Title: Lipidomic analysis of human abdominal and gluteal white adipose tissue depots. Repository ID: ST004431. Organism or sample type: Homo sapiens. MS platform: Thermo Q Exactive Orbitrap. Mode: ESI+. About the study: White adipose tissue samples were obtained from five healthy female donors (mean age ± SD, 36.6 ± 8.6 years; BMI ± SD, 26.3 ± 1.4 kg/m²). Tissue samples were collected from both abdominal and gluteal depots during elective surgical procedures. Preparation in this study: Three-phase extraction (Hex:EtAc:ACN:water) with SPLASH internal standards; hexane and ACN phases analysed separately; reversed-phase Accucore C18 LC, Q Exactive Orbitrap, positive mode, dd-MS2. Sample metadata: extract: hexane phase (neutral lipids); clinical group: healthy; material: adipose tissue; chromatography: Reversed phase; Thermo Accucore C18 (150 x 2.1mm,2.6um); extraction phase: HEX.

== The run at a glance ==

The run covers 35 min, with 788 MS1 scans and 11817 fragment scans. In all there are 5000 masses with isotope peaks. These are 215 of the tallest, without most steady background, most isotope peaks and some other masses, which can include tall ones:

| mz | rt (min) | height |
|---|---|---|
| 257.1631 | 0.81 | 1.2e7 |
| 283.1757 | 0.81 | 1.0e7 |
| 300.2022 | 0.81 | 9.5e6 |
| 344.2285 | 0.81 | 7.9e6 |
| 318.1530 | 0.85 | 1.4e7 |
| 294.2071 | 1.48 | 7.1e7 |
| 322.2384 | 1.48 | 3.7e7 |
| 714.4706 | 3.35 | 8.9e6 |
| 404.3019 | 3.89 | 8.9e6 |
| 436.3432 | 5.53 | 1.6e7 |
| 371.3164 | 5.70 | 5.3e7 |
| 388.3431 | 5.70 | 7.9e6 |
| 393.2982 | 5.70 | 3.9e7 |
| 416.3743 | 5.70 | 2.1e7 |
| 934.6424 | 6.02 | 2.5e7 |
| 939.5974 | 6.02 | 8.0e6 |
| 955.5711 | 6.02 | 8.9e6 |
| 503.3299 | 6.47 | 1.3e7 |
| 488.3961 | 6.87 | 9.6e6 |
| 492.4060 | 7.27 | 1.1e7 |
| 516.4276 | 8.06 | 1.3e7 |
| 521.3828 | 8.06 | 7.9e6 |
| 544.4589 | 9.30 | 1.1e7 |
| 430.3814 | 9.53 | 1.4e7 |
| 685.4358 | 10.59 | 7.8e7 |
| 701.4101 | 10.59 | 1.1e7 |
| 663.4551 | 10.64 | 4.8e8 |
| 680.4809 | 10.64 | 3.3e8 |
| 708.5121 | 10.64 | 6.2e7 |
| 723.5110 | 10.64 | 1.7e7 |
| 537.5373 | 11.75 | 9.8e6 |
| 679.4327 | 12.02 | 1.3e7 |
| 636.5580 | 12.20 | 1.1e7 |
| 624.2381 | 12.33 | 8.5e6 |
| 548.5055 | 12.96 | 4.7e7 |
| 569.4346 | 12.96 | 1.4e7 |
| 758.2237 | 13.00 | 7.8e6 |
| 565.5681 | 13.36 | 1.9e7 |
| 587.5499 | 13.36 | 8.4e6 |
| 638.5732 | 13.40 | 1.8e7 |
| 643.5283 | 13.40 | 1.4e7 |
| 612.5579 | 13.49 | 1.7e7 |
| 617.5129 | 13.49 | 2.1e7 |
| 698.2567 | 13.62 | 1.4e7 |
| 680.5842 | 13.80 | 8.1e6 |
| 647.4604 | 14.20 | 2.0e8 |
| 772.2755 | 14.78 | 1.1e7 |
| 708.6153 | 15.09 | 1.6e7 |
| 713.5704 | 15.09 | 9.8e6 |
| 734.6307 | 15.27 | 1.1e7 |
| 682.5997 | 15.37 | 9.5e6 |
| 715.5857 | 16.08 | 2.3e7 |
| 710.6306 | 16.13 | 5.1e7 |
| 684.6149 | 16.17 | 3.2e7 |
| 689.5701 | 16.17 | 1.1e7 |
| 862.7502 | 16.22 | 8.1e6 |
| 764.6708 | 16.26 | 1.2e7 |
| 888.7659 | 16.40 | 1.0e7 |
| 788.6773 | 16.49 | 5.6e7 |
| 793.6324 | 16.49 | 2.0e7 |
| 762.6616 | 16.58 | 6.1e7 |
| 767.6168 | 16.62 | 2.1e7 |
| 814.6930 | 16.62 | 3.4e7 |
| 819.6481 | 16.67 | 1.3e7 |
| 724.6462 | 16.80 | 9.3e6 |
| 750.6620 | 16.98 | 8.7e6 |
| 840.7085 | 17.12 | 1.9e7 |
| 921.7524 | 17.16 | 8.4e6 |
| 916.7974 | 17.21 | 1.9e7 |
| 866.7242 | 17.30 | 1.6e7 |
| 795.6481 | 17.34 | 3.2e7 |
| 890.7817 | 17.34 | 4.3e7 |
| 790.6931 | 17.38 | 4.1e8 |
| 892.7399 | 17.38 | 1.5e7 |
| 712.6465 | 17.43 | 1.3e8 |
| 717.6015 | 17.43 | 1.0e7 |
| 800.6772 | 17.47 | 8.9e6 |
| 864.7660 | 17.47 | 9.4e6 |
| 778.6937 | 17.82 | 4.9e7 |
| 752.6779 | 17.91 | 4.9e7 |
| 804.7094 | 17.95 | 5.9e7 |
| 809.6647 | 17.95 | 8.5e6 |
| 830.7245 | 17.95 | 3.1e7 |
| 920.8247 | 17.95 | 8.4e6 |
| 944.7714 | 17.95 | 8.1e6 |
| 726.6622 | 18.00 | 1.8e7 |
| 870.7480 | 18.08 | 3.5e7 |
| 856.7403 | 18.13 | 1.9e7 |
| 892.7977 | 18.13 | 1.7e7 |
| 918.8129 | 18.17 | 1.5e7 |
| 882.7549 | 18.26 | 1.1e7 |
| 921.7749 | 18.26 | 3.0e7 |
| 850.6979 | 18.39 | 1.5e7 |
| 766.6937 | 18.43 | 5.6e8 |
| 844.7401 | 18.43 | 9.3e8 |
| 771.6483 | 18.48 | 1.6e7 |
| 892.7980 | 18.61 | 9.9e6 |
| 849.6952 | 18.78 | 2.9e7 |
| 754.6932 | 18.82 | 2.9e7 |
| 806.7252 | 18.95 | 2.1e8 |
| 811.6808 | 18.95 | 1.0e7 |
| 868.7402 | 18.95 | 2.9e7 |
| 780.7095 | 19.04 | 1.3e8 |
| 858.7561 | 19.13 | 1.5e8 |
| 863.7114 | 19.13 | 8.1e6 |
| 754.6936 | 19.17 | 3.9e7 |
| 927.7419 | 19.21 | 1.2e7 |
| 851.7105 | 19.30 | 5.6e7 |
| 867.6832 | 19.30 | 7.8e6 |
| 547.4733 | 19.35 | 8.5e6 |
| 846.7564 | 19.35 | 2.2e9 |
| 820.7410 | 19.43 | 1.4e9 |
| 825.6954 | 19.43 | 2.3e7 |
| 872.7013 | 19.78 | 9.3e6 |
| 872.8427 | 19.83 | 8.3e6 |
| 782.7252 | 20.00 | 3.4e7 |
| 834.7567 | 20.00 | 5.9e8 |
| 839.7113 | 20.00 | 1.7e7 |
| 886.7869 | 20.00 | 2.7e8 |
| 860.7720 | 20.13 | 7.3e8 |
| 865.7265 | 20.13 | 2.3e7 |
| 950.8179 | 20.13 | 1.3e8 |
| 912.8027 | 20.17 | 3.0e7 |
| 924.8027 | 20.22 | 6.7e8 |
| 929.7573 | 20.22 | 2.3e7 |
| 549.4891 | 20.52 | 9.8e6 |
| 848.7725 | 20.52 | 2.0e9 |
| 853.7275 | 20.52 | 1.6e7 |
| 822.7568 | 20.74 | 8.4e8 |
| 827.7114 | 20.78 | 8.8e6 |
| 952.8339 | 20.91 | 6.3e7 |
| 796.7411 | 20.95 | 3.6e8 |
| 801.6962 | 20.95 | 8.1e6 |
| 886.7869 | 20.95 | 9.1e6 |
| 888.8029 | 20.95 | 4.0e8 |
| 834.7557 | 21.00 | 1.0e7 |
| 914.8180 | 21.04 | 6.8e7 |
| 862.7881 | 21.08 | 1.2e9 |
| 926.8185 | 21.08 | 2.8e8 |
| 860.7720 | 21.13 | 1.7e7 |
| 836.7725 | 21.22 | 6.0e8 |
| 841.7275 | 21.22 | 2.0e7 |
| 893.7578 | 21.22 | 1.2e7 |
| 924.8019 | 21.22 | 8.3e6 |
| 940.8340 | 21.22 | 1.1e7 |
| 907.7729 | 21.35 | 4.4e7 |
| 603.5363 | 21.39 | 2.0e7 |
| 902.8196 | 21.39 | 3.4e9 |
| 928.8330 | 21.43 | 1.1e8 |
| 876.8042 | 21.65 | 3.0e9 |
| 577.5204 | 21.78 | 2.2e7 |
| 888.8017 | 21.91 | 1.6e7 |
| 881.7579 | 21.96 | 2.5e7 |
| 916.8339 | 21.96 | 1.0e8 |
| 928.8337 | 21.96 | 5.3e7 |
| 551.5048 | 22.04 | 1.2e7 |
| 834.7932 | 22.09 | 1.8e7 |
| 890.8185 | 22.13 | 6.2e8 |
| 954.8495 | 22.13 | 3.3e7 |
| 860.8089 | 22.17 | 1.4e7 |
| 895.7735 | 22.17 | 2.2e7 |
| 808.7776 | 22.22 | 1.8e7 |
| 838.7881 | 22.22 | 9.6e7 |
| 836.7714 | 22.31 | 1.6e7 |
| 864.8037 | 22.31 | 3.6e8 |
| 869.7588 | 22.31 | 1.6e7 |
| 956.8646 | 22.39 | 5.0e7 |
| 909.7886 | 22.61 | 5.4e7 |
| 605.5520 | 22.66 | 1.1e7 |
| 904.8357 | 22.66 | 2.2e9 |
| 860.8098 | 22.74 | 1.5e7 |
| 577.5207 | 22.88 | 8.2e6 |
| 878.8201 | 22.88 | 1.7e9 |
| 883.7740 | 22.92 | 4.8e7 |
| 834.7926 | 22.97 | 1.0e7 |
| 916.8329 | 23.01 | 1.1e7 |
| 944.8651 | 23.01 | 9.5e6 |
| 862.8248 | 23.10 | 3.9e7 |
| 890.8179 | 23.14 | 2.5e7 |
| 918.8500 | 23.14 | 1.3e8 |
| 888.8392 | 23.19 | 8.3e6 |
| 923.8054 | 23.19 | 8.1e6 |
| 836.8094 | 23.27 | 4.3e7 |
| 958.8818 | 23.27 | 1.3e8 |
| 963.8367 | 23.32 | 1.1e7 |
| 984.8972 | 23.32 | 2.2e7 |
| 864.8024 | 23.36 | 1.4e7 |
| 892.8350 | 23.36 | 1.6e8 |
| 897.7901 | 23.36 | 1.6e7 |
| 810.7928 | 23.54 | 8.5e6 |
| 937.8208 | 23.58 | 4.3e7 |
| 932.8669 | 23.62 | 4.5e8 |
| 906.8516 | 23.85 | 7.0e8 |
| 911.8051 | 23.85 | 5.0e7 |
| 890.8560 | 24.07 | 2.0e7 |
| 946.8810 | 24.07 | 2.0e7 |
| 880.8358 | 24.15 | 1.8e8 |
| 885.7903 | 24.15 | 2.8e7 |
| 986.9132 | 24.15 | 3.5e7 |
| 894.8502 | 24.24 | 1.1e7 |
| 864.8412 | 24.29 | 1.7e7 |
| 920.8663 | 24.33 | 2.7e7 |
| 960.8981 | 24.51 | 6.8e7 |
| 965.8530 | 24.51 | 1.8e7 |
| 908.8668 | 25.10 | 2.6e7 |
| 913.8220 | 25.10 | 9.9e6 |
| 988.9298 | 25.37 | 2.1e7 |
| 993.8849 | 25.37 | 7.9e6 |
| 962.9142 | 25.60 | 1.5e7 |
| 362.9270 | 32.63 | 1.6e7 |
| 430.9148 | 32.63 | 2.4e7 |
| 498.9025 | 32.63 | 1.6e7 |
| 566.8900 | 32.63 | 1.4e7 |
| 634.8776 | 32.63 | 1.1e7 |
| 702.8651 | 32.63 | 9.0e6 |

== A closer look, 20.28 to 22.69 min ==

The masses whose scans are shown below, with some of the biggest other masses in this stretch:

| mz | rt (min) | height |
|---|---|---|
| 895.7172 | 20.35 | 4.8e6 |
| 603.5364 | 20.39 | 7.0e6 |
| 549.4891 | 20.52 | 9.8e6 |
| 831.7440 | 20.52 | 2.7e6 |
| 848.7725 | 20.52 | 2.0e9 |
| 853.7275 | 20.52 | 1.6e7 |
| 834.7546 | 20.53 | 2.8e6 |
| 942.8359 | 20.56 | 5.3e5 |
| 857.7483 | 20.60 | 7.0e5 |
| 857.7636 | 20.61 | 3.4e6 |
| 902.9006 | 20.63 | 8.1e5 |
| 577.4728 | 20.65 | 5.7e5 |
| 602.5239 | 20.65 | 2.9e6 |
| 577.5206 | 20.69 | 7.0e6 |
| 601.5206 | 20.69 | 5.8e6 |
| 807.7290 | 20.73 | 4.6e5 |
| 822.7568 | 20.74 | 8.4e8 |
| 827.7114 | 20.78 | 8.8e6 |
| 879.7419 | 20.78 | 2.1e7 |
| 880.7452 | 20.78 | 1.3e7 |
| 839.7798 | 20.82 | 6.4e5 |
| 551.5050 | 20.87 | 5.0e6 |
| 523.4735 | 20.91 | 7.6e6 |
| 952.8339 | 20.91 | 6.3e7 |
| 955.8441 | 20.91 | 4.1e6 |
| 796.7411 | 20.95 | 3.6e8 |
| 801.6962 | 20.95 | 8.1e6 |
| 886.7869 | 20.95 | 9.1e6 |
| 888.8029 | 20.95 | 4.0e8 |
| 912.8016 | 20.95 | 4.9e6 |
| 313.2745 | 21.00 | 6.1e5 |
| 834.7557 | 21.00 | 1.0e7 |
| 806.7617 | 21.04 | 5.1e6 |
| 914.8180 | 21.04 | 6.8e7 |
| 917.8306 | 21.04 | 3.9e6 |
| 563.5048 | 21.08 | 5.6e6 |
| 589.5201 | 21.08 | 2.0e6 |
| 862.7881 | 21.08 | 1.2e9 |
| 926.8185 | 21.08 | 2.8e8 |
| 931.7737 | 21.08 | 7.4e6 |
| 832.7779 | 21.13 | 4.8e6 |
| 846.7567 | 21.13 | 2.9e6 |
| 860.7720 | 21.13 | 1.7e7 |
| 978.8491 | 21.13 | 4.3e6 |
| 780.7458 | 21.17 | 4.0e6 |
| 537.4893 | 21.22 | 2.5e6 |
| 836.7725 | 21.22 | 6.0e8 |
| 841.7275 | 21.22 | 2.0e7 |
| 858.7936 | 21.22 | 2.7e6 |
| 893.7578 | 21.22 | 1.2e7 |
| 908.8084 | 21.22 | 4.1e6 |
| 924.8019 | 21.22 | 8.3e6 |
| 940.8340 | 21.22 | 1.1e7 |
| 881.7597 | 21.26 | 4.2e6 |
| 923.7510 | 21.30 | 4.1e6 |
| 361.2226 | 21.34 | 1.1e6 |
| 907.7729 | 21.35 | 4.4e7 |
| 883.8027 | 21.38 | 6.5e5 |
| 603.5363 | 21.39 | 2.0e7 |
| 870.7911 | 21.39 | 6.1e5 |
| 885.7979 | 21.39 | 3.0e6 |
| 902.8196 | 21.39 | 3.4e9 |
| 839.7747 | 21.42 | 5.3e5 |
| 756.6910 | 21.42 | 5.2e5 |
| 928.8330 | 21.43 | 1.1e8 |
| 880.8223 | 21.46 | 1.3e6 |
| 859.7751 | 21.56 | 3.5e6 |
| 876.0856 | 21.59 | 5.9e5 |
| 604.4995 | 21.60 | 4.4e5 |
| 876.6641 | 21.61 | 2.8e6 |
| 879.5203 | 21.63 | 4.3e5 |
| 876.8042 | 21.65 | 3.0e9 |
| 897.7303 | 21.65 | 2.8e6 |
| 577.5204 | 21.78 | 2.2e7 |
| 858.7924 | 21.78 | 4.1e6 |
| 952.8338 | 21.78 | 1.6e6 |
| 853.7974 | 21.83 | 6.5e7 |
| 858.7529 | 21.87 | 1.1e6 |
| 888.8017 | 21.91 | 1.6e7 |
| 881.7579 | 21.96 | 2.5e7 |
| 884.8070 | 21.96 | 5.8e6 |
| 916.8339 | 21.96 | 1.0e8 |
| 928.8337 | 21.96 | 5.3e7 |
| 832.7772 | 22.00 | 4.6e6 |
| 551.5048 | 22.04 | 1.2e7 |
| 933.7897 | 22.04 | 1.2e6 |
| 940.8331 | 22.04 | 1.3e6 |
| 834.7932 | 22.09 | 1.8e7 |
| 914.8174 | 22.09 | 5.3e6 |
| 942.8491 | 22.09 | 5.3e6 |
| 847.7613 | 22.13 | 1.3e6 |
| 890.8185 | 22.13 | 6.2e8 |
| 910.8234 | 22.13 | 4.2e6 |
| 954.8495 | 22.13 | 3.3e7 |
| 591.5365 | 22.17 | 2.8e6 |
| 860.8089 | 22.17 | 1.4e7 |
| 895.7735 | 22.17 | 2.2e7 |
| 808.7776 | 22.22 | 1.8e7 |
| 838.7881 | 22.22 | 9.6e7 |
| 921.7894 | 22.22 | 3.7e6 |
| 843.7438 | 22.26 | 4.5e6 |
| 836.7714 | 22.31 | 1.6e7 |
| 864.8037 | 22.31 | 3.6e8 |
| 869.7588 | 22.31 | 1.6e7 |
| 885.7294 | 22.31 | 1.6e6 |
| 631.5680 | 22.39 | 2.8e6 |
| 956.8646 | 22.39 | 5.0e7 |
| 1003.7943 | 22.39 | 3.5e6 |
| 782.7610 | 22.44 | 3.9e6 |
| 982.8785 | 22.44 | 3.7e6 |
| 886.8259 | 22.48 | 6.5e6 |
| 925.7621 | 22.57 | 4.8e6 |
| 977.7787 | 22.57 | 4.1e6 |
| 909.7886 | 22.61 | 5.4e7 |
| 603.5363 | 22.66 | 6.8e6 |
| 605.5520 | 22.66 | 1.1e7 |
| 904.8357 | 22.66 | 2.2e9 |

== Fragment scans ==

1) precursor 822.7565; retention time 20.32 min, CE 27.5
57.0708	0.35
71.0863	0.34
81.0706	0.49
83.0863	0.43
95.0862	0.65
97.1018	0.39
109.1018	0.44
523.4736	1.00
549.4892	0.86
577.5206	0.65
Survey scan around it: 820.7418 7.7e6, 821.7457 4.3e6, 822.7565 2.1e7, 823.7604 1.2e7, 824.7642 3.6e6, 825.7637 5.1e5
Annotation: Level 3: TG 48:1 | C51H96O6 | [M+NH4]+.
Fragment ions: m/z 57.0708 C4H9+; m/z 71.0863 C5H11+; m/z 81.0706 C6H9+; m/z 83.0863 C6H11+; m/z 95.0862 C7H11+; m/z 97.1018 C7H13+; m/z 109.1018 C8H13+; m/z 523.4736 C33H63O4+; m/z 549.4892 C35H65O4+; m/z 577.5206 C37H69O4+

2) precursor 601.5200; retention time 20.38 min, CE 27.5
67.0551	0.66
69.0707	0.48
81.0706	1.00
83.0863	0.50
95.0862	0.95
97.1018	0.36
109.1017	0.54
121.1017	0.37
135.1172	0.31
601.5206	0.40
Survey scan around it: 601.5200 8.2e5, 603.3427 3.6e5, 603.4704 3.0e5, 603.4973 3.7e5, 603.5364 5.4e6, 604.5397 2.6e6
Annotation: Composition C39H69O4+; not identified further. (p = 0.99). Class: Glycerolipids.
Fragment ions: m/z 67.0551 C5H7+; m/z 69.0707 C5H9+; m/z 81.0706 C6H9+; m/z 83.0863 C6H11+; m/z 95.0862 C7H11+; m/z 97.1018 C7H13+; m/z 109.1017 C8H13+; m/z 601.5206 C39H69O4+ (precursor)

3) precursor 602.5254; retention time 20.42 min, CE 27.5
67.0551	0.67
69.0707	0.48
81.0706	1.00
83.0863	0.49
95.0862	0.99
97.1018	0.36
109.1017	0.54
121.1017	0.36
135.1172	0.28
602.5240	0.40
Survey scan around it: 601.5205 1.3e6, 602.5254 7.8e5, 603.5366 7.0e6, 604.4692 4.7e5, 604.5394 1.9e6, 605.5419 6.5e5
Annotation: Candidate ion formulas, none certain: C37H68N3O3+, score 0.08. Low-mass fragments fit 109.1017 C8H13+, 97.1018 C7H13+, 95.0862 C7H11+, 83.0863 C6H11+, 81.0706 C6H9+, 69.0707 C5H9+, 67.0551 C5H7+.

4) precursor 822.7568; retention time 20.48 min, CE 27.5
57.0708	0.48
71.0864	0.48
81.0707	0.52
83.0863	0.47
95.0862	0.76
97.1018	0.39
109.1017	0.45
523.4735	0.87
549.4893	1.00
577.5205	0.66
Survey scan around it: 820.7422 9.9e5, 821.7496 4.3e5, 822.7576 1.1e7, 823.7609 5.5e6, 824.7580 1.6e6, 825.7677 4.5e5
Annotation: [M+NH4]+ of TG 48:1, C51H96O6 (rule-based lipid annotation).
Fragment ions: m/z 57.0708 C4H9+; m/z 71.0864 C5H11+; m/z 81.0707 C6H9+; m/z 83.0863 C6H11+; m/z 95.0862 C7H11+; m/z 97.1018 C7H13+; m/z 109.1017 C8H13+; m/z 523.4735 C33H63O4+; m/z 549.4893 C35H65O4+; m/z 577.5205 C37H69O4+

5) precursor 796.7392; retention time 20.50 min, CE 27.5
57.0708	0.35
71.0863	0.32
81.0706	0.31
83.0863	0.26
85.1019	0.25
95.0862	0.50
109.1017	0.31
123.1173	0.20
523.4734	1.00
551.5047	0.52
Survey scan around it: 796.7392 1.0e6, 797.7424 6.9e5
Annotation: Level 3: TG 46:0 | C49H94O6 | [M+NH4]+.
Fragment ions: m/z 57.0708 C4H9+; m/z 71.0863 C5H11+; m/z 81.0706 C6H9+; m/z 83.0863 C6H11+; m/z 85.1019 C6H13+; m/z 95.0862 C7H11+; m/z 109.1017 C8H13+; m/z 523.4734 C33H63O4+; m/z 551.5047 C35H67O4+

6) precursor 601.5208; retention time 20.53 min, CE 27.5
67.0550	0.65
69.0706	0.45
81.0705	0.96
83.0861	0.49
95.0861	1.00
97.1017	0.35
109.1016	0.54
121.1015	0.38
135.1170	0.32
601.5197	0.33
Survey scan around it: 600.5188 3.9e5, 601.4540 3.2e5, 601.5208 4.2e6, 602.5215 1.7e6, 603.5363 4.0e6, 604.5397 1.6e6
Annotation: Composition C39H69O4+; not identified further. (p = 0.99). Class: Glycerolipids.
Fragment ions: m/z 67.0550 C5H7+; m/z 69.0706 C5H9+; m/z 81.0705 C6H9+; m/z 83.0861 C6H11+; m/z 95.0861 C7H11+; m/z 97.1017 C7H13+; m/z 109.1016 C8H13+; m/z 601.5197 C39H69O4+ (precursor)

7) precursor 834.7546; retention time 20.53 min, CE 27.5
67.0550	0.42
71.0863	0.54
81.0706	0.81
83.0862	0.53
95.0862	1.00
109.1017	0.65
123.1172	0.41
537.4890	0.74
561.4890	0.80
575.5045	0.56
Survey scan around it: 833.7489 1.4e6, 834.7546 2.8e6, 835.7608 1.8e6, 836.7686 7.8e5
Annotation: [M+NH4]+ of TG 49:2, C52H96O6 (rule-based lipid annotation).
Fragment ions: m/z 67.0550 C5H7+; m/z 71.0863 C5H11+; m/z 81.0706 C6H9+; m/z 83.0862 C6H11+; m/z 95.0862 C7H11+; m/z 109.1017 C8H13+; m/z 537.4890 C34H65O4+; m/z 561.4890 C36H65O4+; m/z 575.5045 C37H67O4+

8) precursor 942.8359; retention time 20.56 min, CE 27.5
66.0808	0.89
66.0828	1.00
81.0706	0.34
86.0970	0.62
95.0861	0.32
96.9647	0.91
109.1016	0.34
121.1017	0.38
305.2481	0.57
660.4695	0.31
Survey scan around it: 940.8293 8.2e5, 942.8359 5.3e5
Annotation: Low-mass fragments fit 109.1016 C8H13+, 95.0861 C7H11+, 86.0970 C5H12N+, 81.0706 C6H9+.

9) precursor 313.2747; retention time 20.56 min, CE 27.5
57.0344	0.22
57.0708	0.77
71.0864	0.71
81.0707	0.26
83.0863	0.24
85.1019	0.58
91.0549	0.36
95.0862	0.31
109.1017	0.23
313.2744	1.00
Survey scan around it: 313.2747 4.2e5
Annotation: Composition C19H37O3+; not identified further. (p = 1.00). Class: Glycerolipids.
Fragment ions: m/z 57.0344 C3H5O+; m/z 57.0708 C4H9+; m/z 71.0864 C5H11+; m/z 81.0707 C6H9+; m/z 83.0863 C6H11+; m/z 85.1019 C6H13+; m/z 91.0549 C7H7+; m/z 95.0862 C7H11+; m/z 109.1017 C8H13+; m/z 313.2744 C19H37O3+ (precursor)

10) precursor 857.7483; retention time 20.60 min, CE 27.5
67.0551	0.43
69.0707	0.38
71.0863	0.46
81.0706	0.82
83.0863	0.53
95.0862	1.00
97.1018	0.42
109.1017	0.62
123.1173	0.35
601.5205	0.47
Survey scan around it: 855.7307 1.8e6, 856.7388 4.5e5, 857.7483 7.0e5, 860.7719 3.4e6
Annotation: Low-mass fragments fit 109.1017 C8H13+, 97.1018 C7H13+, 95.0862 C7H11+, 83.0863 C6H11+, 81.0706 C6H9+, 71.0863 C5H11+, 69.0707 C5H9+, 67.0551 C5H7+.

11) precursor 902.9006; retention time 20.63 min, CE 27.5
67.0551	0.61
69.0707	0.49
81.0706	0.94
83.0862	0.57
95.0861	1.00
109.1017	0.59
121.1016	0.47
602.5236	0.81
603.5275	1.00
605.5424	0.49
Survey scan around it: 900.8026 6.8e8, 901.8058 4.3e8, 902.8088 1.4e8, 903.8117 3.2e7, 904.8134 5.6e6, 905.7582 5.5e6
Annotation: Low-mass fragments fit 109.1017 C8H13+, 95.0861 C7H11+, 83.0862 C6H11+, 81.0706 C6H9+, 69.0707 C5H9+, 67.0551 C5H7+. The spectrum may be mixed.

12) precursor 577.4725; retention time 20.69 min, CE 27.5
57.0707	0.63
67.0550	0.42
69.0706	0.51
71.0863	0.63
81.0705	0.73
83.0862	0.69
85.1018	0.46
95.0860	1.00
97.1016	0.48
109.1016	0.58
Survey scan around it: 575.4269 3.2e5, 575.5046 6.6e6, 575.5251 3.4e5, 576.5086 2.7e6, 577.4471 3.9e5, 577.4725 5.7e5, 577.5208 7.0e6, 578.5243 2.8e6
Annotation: Candidate ion formulas, none certain: C38H61N2O2+, score 0.20. Low-mass fragments fit 109.1016 C8H13+, 97.1016 C7H13+, 95.0860 C7H11+, 85.1018 C6H13+, 83.0862 C6H11+, 81.0705 C6H9+, 71.0863 C5H11+, 69.0706 C5H9+, 67.0550 C5H7+, 57.0707 C4H9+. The spectrum may be mixed.

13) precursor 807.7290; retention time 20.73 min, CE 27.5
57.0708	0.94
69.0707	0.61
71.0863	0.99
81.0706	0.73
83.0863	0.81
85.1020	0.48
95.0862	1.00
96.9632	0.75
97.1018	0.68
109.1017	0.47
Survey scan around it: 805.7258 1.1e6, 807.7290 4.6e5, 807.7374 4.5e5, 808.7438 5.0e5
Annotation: Low-mass fragments fit 109.1017 C8H13+, 97.1018 C7H13+, 95.0862 C7H11+, 85.1020 C6H13+, 83.0863 C6H11+, 81.0706 C6H9+, 71.0863 C5H11+, 69.0707 C5H9+, 57.0708 C4H9+.

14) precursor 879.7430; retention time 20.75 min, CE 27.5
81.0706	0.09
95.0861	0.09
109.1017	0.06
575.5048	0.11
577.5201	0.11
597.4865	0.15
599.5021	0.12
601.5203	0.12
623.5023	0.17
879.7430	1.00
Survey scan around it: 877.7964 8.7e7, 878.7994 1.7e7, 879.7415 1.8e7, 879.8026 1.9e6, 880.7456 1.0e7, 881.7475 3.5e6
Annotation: Ion C55H100NaO6+, likely [M+Na]+ of C55H100O6; structure open. (p = 0.97). Class: Glycerolipids.
Fragment ions: m/z 81.0706 C6H9+; m/z 95.0861 C7H11+; m/z 109.1017 C8H13+; m/z 597.4865 C37H66NaO4+; m/z 599.5021 C37H68NaO4+; m/z 623.5023 C39H68NaO4+; m/z 879.7430 C55H100NaO6+ (precursor)

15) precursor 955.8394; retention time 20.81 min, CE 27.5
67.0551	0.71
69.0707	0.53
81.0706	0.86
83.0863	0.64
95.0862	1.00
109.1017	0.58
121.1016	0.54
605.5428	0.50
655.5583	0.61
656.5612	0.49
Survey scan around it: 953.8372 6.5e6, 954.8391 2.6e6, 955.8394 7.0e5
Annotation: Low-mass fragments fit 109.1017 C8H13+, 95.0862 C7H11+, 83.0863 C6H11+, 81.0706 C6H9+, 69.0707 C5H9+, 67.0551 C5H7+.

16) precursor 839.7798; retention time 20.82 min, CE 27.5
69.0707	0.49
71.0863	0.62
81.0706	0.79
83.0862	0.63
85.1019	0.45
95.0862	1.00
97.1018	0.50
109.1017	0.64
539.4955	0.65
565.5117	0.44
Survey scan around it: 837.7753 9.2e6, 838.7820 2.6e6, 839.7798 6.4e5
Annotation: Best ion formula, uncertain: C51H103N2O6+. This ion alone may not settle the call. (p = 0.84).
Fragment ions: m/z 69.0707 C5H9+; m/z 71.0863 C5H11+; m/z 81.0706 C6H9+; m/z 83.0862 C6H11+; m/z 85.1019 C6H13+; m/z 95.0862 C7H11+; m/z 97.1018 C7H13+; m/z 109.1017 C8H13+

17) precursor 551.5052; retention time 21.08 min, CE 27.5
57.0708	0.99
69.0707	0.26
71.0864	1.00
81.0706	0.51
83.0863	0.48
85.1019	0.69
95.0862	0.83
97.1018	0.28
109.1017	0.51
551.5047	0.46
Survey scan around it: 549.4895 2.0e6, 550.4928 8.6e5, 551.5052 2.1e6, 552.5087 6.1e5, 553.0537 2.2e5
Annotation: Composition C35H67O4+; not identified further. (p = 1.00). Class: Glycerolipids.
Fragment ions: m/z 57.0708 C4H9+; m/z 69.0707 C5H9+; m/z 71.0864 C5H11+; m/z 81.0706 C6H9+; m/z 83.0863 C6H11+; m/z 85.1019 C6H13+; m/z 95.0862 C7H11+; m/z 97.1018 C7H13+; m/z 109.1017 C8H13+; m/z 551.5047 C35H67O4+ (precursor)

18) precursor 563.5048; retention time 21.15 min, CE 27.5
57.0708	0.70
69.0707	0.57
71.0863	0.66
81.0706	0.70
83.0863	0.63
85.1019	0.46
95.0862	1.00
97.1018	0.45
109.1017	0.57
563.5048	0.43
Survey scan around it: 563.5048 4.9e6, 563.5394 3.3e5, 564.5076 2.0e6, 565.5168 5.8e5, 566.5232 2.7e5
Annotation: Composition C36H67O4+; not identified further. (p = 0.99). Class: Glycerolipids.
Fragment ions: m/z 57.0708 C4H9+; m/z 69.0707 C5H9+; m/z 71.0863 C5H11+; m/z 81.0706 C6H9+; m/z 83.0863 C6H11+; m/z 85.1019 C6H13+; m/z 95.0862 C7H11+; m/z 97.1018 C7H13+; m/z 109.1017 C8H13+; m/z 563.5048 C36H67O4+ (precursor)

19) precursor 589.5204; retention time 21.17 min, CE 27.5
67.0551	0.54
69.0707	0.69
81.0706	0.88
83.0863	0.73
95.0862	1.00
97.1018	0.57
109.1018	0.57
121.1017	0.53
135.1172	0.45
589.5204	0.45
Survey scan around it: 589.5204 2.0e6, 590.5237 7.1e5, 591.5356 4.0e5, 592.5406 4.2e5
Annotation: Composition C38H69O4+; not identified further. (p = 0.99). Class: Glycerolipids.
Fragment ions: m/z 67.0551 C5H7+; m/z 69.0707 C5H9+; m/z 81.0706 C6H9+; m/z 83.0863 C6H11+; m/z 95.0862 C7H11+; m/z 97.1018 C7H13+; m/z 109.1018 C8H13+; m/z 589.5204 C38H69O4+ (precursor)

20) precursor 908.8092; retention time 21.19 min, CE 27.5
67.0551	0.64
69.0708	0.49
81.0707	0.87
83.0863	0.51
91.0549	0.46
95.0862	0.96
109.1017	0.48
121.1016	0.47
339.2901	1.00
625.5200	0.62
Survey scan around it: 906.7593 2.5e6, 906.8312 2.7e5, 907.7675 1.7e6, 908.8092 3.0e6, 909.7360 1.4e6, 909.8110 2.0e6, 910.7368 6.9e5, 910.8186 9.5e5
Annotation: Composition C59H106NO5+; not identified further. This ion alone may not settle the call. (p = 0.98).
Fragment ions: m/z 67.0551 C5H7+; m/z 69.0708 C5H9+; m/z 81.0707 C6H9+; m/z 83.0863 C6H11+; m/z 91.0549 C7H7+; m/z 95.0862 C7H11+; m/z 109.1017 C8H13+; m/z 339.2901 C21H39O3+

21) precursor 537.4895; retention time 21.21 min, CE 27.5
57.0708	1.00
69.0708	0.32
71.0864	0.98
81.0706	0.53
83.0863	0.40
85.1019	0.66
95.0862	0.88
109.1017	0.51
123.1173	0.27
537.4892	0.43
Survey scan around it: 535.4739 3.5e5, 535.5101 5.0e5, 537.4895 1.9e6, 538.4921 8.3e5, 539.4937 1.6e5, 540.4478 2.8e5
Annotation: Composition C34H65O4+; not identified further. (p = 1.00).
Fragment ions: m/z 57.0708 C4H9+; m/z 69.0708 C5H9+; m/z 71.0864 C5H11+; m/z 81.0706 C6H9+; m/z 83.0863 C6H11+; m/z 85.1019 C6H13+; m/z 95.0862 C7H11+; m/z 109.1017 C8H13+; m/z 537.4892 C34H65O4+ (precursor)

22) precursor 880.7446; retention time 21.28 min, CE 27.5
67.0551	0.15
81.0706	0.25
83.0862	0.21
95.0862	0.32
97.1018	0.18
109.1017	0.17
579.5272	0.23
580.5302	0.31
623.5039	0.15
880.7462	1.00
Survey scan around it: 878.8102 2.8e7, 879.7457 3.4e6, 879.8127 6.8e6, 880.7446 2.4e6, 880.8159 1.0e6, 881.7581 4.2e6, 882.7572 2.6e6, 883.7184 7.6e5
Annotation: Best ion formula, uncertain: C55H100NaO6+.

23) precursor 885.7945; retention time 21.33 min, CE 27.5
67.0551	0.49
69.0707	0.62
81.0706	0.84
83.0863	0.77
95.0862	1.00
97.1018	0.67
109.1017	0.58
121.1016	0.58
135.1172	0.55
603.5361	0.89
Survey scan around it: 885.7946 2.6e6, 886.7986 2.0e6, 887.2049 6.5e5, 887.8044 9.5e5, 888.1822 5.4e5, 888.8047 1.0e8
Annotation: Ion C57H105O6+, likely [M+H]+ of C57H104O6; structure open. (p = 0.99). Class: Glycerolipids.
Fragment ions: m/z 67.0551 C5H7+; m/z 69.0707 C5H9+; m/z 81.0706 C6H9+; m/z 83.0863 C6H11+; m/z 95.0862 C7H11+; m/z 97.1018 C7H13+; m/z 109.1017 C8H13+; m/z 603.5361 C39H71O4+

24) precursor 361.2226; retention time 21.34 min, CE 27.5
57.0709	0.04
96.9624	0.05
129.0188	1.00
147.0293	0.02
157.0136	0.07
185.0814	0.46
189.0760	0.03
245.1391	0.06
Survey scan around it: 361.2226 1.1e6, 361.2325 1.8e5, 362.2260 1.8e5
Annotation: Likely Tributyl citrate, CCCCOC(=O)CC(O)(CC(=O)OCCCC)C(=O)OCCCC (C18H32O7, [M+H]+). (p = 0.83).
Fragment ions: m/z 129.0188 C5H5O4+; m/z 157.0136 C6H5O5+; m/z 185.0814 C9H13O4+; m/z 245.1391 C12H21O5+ from *C(O)(CC(=O)OCCCC)C(=O)OCCCC
Structure candidates for C18H32O7 [M+H]+, most likely first: 0.83 Tributyl citrate, CCCCOC(=O)CC(O)(CC(=O)OCCCC)C(=O)OCCCC; 0.05 tris(2-methylpropyl) 2-hydroxypropane-1,2,3-tricarboxylate, CC(C)COC(=O)CC(O)(CC(=O)OCC(C)C)C(=O)OCC(C)C; 0.12 other

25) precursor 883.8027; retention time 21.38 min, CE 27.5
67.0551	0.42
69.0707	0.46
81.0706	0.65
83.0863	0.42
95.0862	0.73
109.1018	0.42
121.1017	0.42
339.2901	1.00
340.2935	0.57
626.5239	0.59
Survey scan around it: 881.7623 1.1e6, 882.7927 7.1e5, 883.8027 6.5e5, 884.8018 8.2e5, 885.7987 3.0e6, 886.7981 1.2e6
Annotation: Low-mass fragments fit 109.1018 C8H13+, 95.0862 C7H11+, 83.0863 C6H11+, 81.0706 C6H9+, 69.0707 C5H9+, 67.0551 C5H7+.

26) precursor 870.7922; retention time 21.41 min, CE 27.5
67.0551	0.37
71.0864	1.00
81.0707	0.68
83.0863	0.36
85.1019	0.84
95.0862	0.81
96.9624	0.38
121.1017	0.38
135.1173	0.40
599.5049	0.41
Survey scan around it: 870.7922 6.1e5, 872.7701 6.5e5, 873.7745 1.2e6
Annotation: Composition C56H104NO5+; not identified further. This ion alone may not settle the call. (p = 0.94).
Fragment ions: m/z 67.0551 C5H7+; m/z 71.0864 C5H11+; m/z 81.0707 C6H9+; m/z 83.0863 C6H11+; m/z 85.1019 C6H13+; m/z 95.0862 C7H11+; m/z 599.5049 C39H67O4+

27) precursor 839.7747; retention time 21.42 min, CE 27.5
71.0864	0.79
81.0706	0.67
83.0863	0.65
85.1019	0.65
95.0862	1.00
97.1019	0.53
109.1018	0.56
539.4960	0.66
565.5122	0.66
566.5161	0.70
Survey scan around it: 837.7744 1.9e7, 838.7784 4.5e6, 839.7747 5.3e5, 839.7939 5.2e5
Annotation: Low-mass fragments fit 109.1018 C8H13+, 97.1019 C7H13+, 95.0862 C7H11+, 85.1019 C6H13+, 83.0863 C6H11+, 81.0706 C6H9+, 71.0864 C5H11+.

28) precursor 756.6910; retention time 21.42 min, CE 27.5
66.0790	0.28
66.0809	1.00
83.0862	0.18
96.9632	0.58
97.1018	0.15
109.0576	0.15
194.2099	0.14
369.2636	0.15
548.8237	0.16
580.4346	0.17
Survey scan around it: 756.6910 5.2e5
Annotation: Low-mass fragments fit 97.1018 C7H13+, 83.0862 C6H11+.

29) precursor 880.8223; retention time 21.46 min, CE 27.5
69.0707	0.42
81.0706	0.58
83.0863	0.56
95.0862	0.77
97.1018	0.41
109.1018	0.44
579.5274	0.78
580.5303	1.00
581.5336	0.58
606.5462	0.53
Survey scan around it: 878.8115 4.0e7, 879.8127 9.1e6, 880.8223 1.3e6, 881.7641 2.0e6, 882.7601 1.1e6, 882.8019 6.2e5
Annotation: Low-mass fragments fit 109.1018 C8H13+, 97.1018 C7H13+, 95.0862 C7H11+, 83.0863 C6H11+, 81.0706 C6H9+, 69.0707 C5H9+.

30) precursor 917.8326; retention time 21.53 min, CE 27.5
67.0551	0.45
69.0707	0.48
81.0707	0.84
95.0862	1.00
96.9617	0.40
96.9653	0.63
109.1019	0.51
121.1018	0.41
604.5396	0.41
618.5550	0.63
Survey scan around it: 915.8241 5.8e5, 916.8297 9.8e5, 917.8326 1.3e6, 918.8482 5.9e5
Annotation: Composition C57H109N2O6+; not identified further. This ion alone may not settle the call. (p = 0.91).
Fragment ions: m/z 67.0551 C5H7+; m/z 69.0707 C5H9+; m/z 81.0707 C6H9+; m/z 95.0862 C7H11+; m/z 109.1019 C8H13+

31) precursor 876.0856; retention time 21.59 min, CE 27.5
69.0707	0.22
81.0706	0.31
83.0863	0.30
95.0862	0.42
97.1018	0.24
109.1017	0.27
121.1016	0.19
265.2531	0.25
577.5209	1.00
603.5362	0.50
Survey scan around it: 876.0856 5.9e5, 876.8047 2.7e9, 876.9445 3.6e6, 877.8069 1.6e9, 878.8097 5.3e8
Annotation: Low-mass fragments fit 109.1017 C8H13+, 97.1018 C7H13+, 95.0862 C7H11+, 83.0863 C6H11+, 81.0706 C6H9+, 69.0707 C5H9+. The spectrum may be mixed.

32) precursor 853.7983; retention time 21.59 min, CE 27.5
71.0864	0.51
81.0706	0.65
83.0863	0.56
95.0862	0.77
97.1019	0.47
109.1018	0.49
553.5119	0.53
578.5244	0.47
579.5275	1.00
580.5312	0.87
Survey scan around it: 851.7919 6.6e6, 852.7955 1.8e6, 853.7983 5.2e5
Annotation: Composition C52H105N2O6+; not identified further. This ion alone may not settle the call. (p = 0.96).
Fragment ions: m/z 71.0864 C5H11+; m/z 81.0706 C6H9+; m/z 83.0863 C6H11+; m/z 95.0862 C7H11+; m/z 97.1019 C7H13+; m/z 109.1018 C8H13+; m/z 580.5312 C36H70NO4+

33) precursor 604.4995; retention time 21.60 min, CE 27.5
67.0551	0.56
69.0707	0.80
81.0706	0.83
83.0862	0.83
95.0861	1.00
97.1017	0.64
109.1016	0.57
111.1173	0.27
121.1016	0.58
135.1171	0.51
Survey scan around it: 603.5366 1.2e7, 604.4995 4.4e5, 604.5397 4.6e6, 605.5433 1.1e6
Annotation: Best ion formula, uncertain: C36H68NaO5+. What was isolated is the M+1 isotope of that ion. (p = 0.54) The spectrum may be mixed.

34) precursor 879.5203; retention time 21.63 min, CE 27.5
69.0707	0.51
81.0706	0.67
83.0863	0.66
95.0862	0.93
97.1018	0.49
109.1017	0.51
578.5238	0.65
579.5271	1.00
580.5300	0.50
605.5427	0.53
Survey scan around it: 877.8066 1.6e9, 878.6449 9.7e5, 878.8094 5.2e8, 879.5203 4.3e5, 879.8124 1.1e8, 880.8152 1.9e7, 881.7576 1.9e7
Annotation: Low-mass fragments fit 109.1017 C8H13+, 97.1018 C7H13+, 95.0862 C7H11+, 83.0863 C6H11+, 81.0706 C6H9+, 69.0707 C5H9+. The spectrum may be mixed.

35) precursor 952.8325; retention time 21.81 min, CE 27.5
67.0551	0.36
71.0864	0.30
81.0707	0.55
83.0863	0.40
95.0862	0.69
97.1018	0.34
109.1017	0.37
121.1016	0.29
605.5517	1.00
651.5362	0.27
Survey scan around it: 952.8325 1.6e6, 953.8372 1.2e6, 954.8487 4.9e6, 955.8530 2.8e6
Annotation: Best ion formula, uncertain: C61H110NO6+.
Fragment ions: m/z 67.0551 C5H7+; m/z 71.0864 C5H11+; m/z 81.0707 C6H9+; m/z 83.0863 C6H11+; m/z 95.0862 C7H11+; m/z 97.1018 C7H13+; m/z 109.1017 C8H13+; m/z 605.5517 C39H73O4+; m/z 651.5362 C43H71O4+

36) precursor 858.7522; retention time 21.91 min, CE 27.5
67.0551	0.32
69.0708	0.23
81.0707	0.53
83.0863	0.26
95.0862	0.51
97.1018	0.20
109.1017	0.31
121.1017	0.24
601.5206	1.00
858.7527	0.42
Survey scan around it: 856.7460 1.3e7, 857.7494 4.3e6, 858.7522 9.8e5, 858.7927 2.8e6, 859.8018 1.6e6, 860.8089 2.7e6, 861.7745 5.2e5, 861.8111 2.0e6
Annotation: Ion C54H100NO6+, likely [M+NH4]+ of C54H96O6; structure open. (p = 0.92). Class: Glycerolipids.
Fragment ions: m/z 67.0551 C5H7+; m/z 69.0708 C5H9+; m/z 81.0707 C6H9+; m/z 83.0863 C6H11+; m/z 95.0862 C7H11+; m/z 97.1018 C7H13+; m/z 109.1017 C8H13+; m/z 601.5206 C39H69O4+; m/z 858.7527 C54H100NO6+ (precursor)

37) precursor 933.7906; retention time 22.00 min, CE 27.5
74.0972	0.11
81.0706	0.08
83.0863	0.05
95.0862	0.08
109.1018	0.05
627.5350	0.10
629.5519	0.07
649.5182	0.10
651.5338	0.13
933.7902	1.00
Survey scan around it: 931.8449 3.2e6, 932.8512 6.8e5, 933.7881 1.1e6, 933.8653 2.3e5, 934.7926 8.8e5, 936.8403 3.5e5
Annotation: Best ion formula, uncertain: C59H106NaO6+.
Fragment ions: m/z 81.0706 C6H9+; m/z 83.0863 C6H11+; m/z 95.0862 C7H11+; m/z 109.1018 C8H13+; m/z 627.5350 C39H72NaO4+; m/z 649.5182 C41H70NaO4+; m/z 651.5338 C41H72NaO4+; m/z 933.7902 C59H106NaO6+ (precursor)

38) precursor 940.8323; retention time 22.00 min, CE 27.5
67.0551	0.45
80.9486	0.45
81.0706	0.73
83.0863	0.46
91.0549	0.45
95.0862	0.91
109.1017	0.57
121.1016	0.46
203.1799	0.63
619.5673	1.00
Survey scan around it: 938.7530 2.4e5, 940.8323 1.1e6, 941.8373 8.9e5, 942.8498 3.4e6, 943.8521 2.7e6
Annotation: Composition C60H110NO6+; not identified further. (p = 0.94).
Fragment ions: m/z 67.0551 C5H7+; m/z 81.0706 C6H9+; m/z 83.0863 C6H11+; m/z 91.0549 C7H7+; m/z 95.0862 C7H11+; m/z 109.1017 C8H13+; m/z 203.1799 C15H23+; m/z 619.5673 C40H75O4+

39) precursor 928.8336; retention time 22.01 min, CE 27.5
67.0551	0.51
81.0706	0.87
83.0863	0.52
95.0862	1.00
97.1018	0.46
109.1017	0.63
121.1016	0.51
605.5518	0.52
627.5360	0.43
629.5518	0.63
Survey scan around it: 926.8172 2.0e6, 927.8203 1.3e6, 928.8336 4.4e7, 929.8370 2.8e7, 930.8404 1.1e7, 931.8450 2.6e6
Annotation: Lipid: TG 56:4 (C59H106O6, [M+NH4]+).
Fragment ions: m/z 67.0551 C5H7+; m/z 81.0706 C6H9+; m/z 83.0863 C6H11+; m/z 95.0862 C7H11+; m/z 97.1018 C7H13+; m/z 109.1017 C8H13+; m/z 605.5518 C39H73O4+; m/z 627.5360 C41H71O4+; m/z 629.5518 C41H73O4+

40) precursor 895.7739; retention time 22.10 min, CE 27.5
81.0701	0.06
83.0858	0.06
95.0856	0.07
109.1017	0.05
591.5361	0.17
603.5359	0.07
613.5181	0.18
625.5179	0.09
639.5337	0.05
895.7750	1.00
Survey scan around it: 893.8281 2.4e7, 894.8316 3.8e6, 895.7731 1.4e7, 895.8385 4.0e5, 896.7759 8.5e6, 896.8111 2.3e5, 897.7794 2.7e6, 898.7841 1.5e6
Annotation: Ion C56H104NaO6+, likely [M+Na]+ of C56H104O6; structure open. (p = 0.92). Class: Glycerolipids.
Fragment ions: m/z 81.0701 C6H9+; m/z 83.0858 C6H11+; m/z 95.0856 C7H11+; m/z 109.1017 C8H13+; m/z 613.5181 C38H70NaO4+; m/z 625.5179 C39H70NaO4+; m/z 639.5337 C40H72NaO4+; m/z 895.7750 C56H104NaO6+ (precursor)

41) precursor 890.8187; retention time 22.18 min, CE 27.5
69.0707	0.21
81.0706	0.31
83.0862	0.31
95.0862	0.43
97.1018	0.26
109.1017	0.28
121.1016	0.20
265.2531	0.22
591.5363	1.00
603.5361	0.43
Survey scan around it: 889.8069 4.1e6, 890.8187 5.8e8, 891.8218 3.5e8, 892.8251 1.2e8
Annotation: Elutes with scan 40, and together they fit one molecule, C56H104O6, as [M+Na]+ there and [M+NH4]+ here. Level 3: TG 53:2 | C56H104O6 | [M+NH4]+.
Fragment ions: m/z 69.0707 C5H9+; m/z 81.0706 C6H9+; m/z 83.0862 C6H11+; m/z 95.0862 C7H11+; m/z 97.1018 C7H13+; m/z 109.1017 C8H13+; m/z 265.2531 C18H33O+; m/z 591.5363 C38H71O4+; m/z 603.5361 C39H71O4+

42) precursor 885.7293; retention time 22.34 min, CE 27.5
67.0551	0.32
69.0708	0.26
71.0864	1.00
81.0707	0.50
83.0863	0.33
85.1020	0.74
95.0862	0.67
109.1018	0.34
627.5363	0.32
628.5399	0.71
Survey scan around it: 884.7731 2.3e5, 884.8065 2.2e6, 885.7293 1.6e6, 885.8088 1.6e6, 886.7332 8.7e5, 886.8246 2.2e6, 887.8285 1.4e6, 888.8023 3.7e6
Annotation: Best ion formula, uncertain: C54H102KO6+. The spectrum may be mixed.
Fragment ions: m/z 67.0551 C5H7+; m/z 69.0708 C5H9+; m/z 71.0864 C5H11+; m/z 81.0707 C6H9+; m/z 83.0863 C6H11+; m/z 85.1020 C6H13+; m/z 95.0862 C7H11+; m/z 109.1018 C8H13+

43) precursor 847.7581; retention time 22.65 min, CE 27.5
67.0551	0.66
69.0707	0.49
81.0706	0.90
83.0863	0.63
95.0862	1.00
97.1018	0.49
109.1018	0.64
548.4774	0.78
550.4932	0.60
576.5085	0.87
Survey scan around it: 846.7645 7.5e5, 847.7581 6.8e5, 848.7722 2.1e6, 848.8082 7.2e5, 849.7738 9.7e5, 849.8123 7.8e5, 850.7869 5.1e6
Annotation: Best ion formula, uncertain: C53H100NO6+.

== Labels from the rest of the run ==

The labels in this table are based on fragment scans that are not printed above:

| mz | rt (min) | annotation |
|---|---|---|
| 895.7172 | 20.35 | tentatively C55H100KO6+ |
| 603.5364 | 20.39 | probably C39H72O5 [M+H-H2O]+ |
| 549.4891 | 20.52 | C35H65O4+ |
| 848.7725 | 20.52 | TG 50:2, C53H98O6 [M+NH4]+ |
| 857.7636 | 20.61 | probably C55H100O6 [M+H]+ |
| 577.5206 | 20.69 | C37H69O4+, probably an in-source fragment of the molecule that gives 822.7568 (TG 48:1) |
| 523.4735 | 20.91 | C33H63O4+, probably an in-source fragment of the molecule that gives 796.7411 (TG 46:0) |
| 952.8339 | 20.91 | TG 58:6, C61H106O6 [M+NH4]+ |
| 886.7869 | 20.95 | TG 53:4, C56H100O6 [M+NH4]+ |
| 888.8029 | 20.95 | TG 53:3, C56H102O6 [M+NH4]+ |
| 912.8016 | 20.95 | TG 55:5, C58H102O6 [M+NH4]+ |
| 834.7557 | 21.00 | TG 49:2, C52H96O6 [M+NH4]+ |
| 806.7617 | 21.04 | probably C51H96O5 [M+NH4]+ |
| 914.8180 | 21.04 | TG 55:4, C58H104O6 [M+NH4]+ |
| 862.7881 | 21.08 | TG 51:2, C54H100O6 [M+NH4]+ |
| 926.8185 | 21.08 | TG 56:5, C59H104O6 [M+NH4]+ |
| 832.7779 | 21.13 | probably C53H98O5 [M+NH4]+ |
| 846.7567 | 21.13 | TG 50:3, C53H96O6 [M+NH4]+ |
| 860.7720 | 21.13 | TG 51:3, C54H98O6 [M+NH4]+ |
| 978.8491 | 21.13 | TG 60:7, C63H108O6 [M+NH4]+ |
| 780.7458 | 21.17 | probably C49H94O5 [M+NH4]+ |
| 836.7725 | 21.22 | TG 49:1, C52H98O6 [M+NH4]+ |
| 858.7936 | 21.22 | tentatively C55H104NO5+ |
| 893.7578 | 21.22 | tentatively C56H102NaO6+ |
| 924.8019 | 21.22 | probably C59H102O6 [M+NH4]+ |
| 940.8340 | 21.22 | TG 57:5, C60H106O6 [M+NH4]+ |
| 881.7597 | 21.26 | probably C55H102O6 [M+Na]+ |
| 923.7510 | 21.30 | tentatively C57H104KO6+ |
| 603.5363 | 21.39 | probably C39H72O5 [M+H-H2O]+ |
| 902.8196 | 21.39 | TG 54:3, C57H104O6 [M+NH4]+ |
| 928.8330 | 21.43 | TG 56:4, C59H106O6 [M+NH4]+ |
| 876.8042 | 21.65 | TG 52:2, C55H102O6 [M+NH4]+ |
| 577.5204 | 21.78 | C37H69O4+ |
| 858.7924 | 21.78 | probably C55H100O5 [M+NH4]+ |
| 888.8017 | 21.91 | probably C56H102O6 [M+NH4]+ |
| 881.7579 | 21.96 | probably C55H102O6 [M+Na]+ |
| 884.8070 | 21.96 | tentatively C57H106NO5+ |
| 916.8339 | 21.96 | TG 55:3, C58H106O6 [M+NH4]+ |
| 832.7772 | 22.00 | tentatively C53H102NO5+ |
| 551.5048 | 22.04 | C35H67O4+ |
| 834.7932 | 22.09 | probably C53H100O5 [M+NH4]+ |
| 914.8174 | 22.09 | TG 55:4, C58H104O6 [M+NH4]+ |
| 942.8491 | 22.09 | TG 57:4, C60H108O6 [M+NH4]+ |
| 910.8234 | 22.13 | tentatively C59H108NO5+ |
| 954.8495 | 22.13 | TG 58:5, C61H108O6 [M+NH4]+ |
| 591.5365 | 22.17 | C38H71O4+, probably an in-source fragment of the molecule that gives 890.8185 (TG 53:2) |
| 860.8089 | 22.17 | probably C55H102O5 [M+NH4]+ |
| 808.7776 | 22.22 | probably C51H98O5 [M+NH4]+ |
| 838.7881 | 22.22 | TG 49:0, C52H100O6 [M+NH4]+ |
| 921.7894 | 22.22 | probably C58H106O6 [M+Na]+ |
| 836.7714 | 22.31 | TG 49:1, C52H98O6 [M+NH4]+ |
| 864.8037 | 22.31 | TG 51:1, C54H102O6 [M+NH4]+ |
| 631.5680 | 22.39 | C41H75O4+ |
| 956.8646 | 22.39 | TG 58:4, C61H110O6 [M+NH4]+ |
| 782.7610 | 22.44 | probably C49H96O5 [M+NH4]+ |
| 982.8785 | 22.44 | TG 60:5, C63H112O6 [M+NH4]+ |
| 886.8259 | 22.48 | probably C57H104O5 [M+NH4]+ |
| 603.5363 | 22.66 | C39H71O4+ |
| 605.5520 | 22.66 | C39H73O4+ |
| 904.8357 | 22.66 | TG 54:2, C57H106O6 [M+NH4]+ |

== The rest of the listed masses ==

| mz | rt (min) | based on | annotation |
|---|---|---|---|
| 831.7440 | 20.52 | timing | probably [M+H]+ of the molecule that gives 848.7725 (TG 50:2) |
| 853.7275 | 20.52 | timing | probably [M+Na]+ of the molecule that gives 848.7725 (TG 50:2) |
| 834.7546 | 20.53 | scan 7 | TG 49:2, C52H96O6 [M+NH4]+ |
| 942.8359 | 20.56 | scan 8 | not assigned |
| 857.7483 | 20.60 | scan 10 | not assigned |
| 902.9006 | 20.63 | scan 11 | not assigned |
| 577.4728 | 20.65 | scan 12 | not assigned |
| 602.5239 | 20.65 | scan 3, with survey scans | probably an isotope peak of 601.5206 |
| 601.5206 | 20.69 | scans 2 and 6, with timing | C39H69O4+, probably an in-source fragment of the molecule that gives 879.7419 (C55H100O6) |
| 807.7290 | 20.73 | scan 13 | not assigned |
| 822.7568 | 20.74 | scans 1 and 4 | TG 48:1, C51H96O6 [M+NH4]+ |
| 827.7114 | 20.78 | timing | probably [M+Na]+ of the molecule that gives 822.7568 (TG 48:1) |
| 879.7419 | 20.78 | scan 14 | probably C55H100O6 [M+Na]+ |
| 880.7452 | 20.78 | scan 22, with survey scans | probably an isotope peak of 879.7419 |
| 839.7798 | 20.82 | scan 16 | tentatively C51H103N2O6+ |
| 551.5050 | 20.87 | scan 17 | C35H67O4+ |
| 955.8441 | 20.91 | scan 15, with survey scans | probably an isotope peak of 952.8339 |
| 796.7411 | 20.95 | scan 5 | TG 46:0, C49H94O6 [M+NH4]+ |
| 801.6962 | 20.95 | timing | probably [M+Na]+ of the molecule that gives 796.7411 (TG 46:0) |
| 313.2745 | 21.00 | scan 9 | C19H37O3+ |
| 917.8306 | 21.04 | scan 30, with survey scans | probably an isotope peak of 914.8180, and not the ion that its scan alone suggests |
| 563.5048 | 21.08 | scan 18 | C36H67O4+ |
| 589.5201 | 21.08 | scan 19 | C38H69O4+ |
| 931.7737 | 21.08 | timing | probably [M+Na]+ of the molecule that gives 926.8185 (TG 56:5) |
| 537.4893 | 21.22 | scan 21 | C34H65O4+ |
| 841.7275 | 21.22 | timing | probably [M+Na]+ of the molecule that gives 836.7725 (TG 49:1) |
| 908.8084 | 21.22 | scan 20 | probably C59H106NO5+ |
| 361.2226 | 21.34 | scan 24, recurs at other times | likely Tributyl citrate, C18H32O7 [M+H]+, usually a lab contaminant (perhaps background, or a peak's tail) |
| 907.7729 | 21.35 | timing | probably [M+Na]+ of the molecule that gives 902.8196 (TG 54:3) |
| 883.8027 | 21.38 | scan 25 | not assigned |
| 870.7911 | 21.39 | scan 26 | probably C56H104NO5+ |
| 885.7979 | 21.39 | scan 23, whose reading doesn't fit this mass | not assigned |
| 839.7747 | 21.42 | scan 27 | not assigned |
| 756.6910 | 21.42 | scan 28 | not assigned |
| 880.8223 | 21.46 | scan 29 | not assigned |
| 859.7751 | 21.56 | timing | probably [M+H]+ of the molecule that gives 876.8042 (TG 52:2) |
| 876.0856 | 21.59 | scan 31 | not assigned |
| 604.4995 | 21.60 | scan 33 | perhaps an isotope peak of C36H68NaO5+ |
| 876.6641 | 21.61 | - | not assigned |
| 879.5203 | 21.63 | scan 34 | not assigned |
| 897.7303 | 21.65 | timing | probably [M+K]+ of the molecule that gives 876.8042 (TG 52:2) |
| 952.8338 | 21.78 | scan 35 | tentatively C61H110NO6+ |
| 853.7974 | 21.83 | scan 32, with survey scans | probably an isotope peak of 850.7883, and not the ion that its scan alone suggests |
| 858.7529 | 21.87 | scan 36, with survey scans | probably an isotope peak of 855.7430, and not the ion that its scan alone suggests |
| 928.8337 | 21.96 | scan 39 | TG 56:4, C59H106O6 [M+NH4]+ |
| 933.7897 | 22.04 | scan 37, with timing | probably [M+Na]+ of the molecule that gives 928.8337 (TG 56:4) |
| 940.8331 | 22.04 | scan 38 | C60H110NO6+ |
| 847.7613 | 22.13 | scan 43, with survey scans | probably an isotope peak of 846.7568 |
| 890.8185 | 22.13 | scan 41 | TG 53:2, C56H104O6 [M+NH4]+ |
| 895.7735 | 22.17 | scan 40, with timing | probably [M+Na]+ of the molecule that gives 890.8185 (TG 53:2) |
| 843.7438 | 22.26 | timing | probably [M+Na]+ of the molecule that gives 838.7881 (TG 49:0) |
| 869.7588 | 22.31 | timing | probably [M+Na]+ of the molecule that gives 864.8037 (TG 51:1) |
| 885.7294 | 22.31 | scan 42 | tentatively C54H102KO6+ (the spectrum may be mixed) |
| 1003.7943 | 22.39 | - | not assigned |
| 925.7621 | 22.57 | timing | probably [M+K]+ of the molecule that gives 904.8357 (TG 54:2) |
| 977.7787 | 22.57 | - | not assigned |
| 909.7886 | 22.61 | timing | probably [M+Na]+ of the molecule that gives 904.8357 (TG 54:2) |

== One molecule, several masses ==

- At 20.52 min, 3 masses probably come from one molecule, TG 50:2 (C53H98O6): 848.7725 [M+NH4]+, 831.7440 [M+H]+ and 853.7275 [M+Na]+.
- At 20.74 min, 3 masses probably come from one molecule, TG 48:1 (C51H96O6): 822.7568 [M+NH4]+, 827.7114 [M+Na]+ and 577.5206 fragment.
- At 20.78 min, 2 masses probably come from one molecule, C55H100O6: 879.7419 [M+Na]+ and 601.5206 fragment.
- At 20.95 min, 3 masses probably come from one molecule, TG 46:0 (C49H94O6): 796.7411 [M+NH4]+, 801.6962 [M+Na]+ and 523.4735 fragment.
- At 21.08 min, 2 masses probably come from one molecule, TG 56:5 (C59H104O6): 926.8185 [M+NH4]+ and 931.7737 [M+Na]+.
- At 21.22 min, 2 masses probably come from one molecule, TG 49:1 (C52H98O6): 836.7725 [M+NH4]+ and 841.7275 [M+Na]+.
- At 21.39 min, 2 masses probably come from one molecule, TG 54:3 (C57H104O6): 902.8196 [M+NH4]+ and 907.7729 [M+Na]+.
- At 21.65 min, 3 masses probably come from one molecule, TG 52:2 (C55H102O6): 876.8042 [M+NH4]+, 859.7751 [M+H]+ and 897.7303 [M+K]+.
- At 21.96 min, 2 masses probably come from one molecule, TG 56:4 (C59H106O6): 928.8337 [M+NH4]+ and 933.7897 [M+Na]+.
- At 22.13 min, 3 masses probably come from one molecule, TG 53:2 (C56H104O6): 890.8185 [M+NH4]+, 895.7735 [M+Na]+ and 591.5365 fragment.
- At 22.22 min, 2 masses probably come from one molecule, TG 49:0 (C52H100O6): 838.7881 [M+NH4]+ and 843.7438 [M+Na]+.
- At 22.31 min, 2 masses probably come from one molecule, TG 51:1 (C54H102O6): 864.8037 [M+NH4]+ and 869.7588 [M+Na]+.
- At 22.66 min, 3 masses probably come from one molecule, TG 54:2 (C57H106O6): 904.8357 [M+NH4]+, 909.7886 [M+Na]+ and 925.7621 [M+K]+.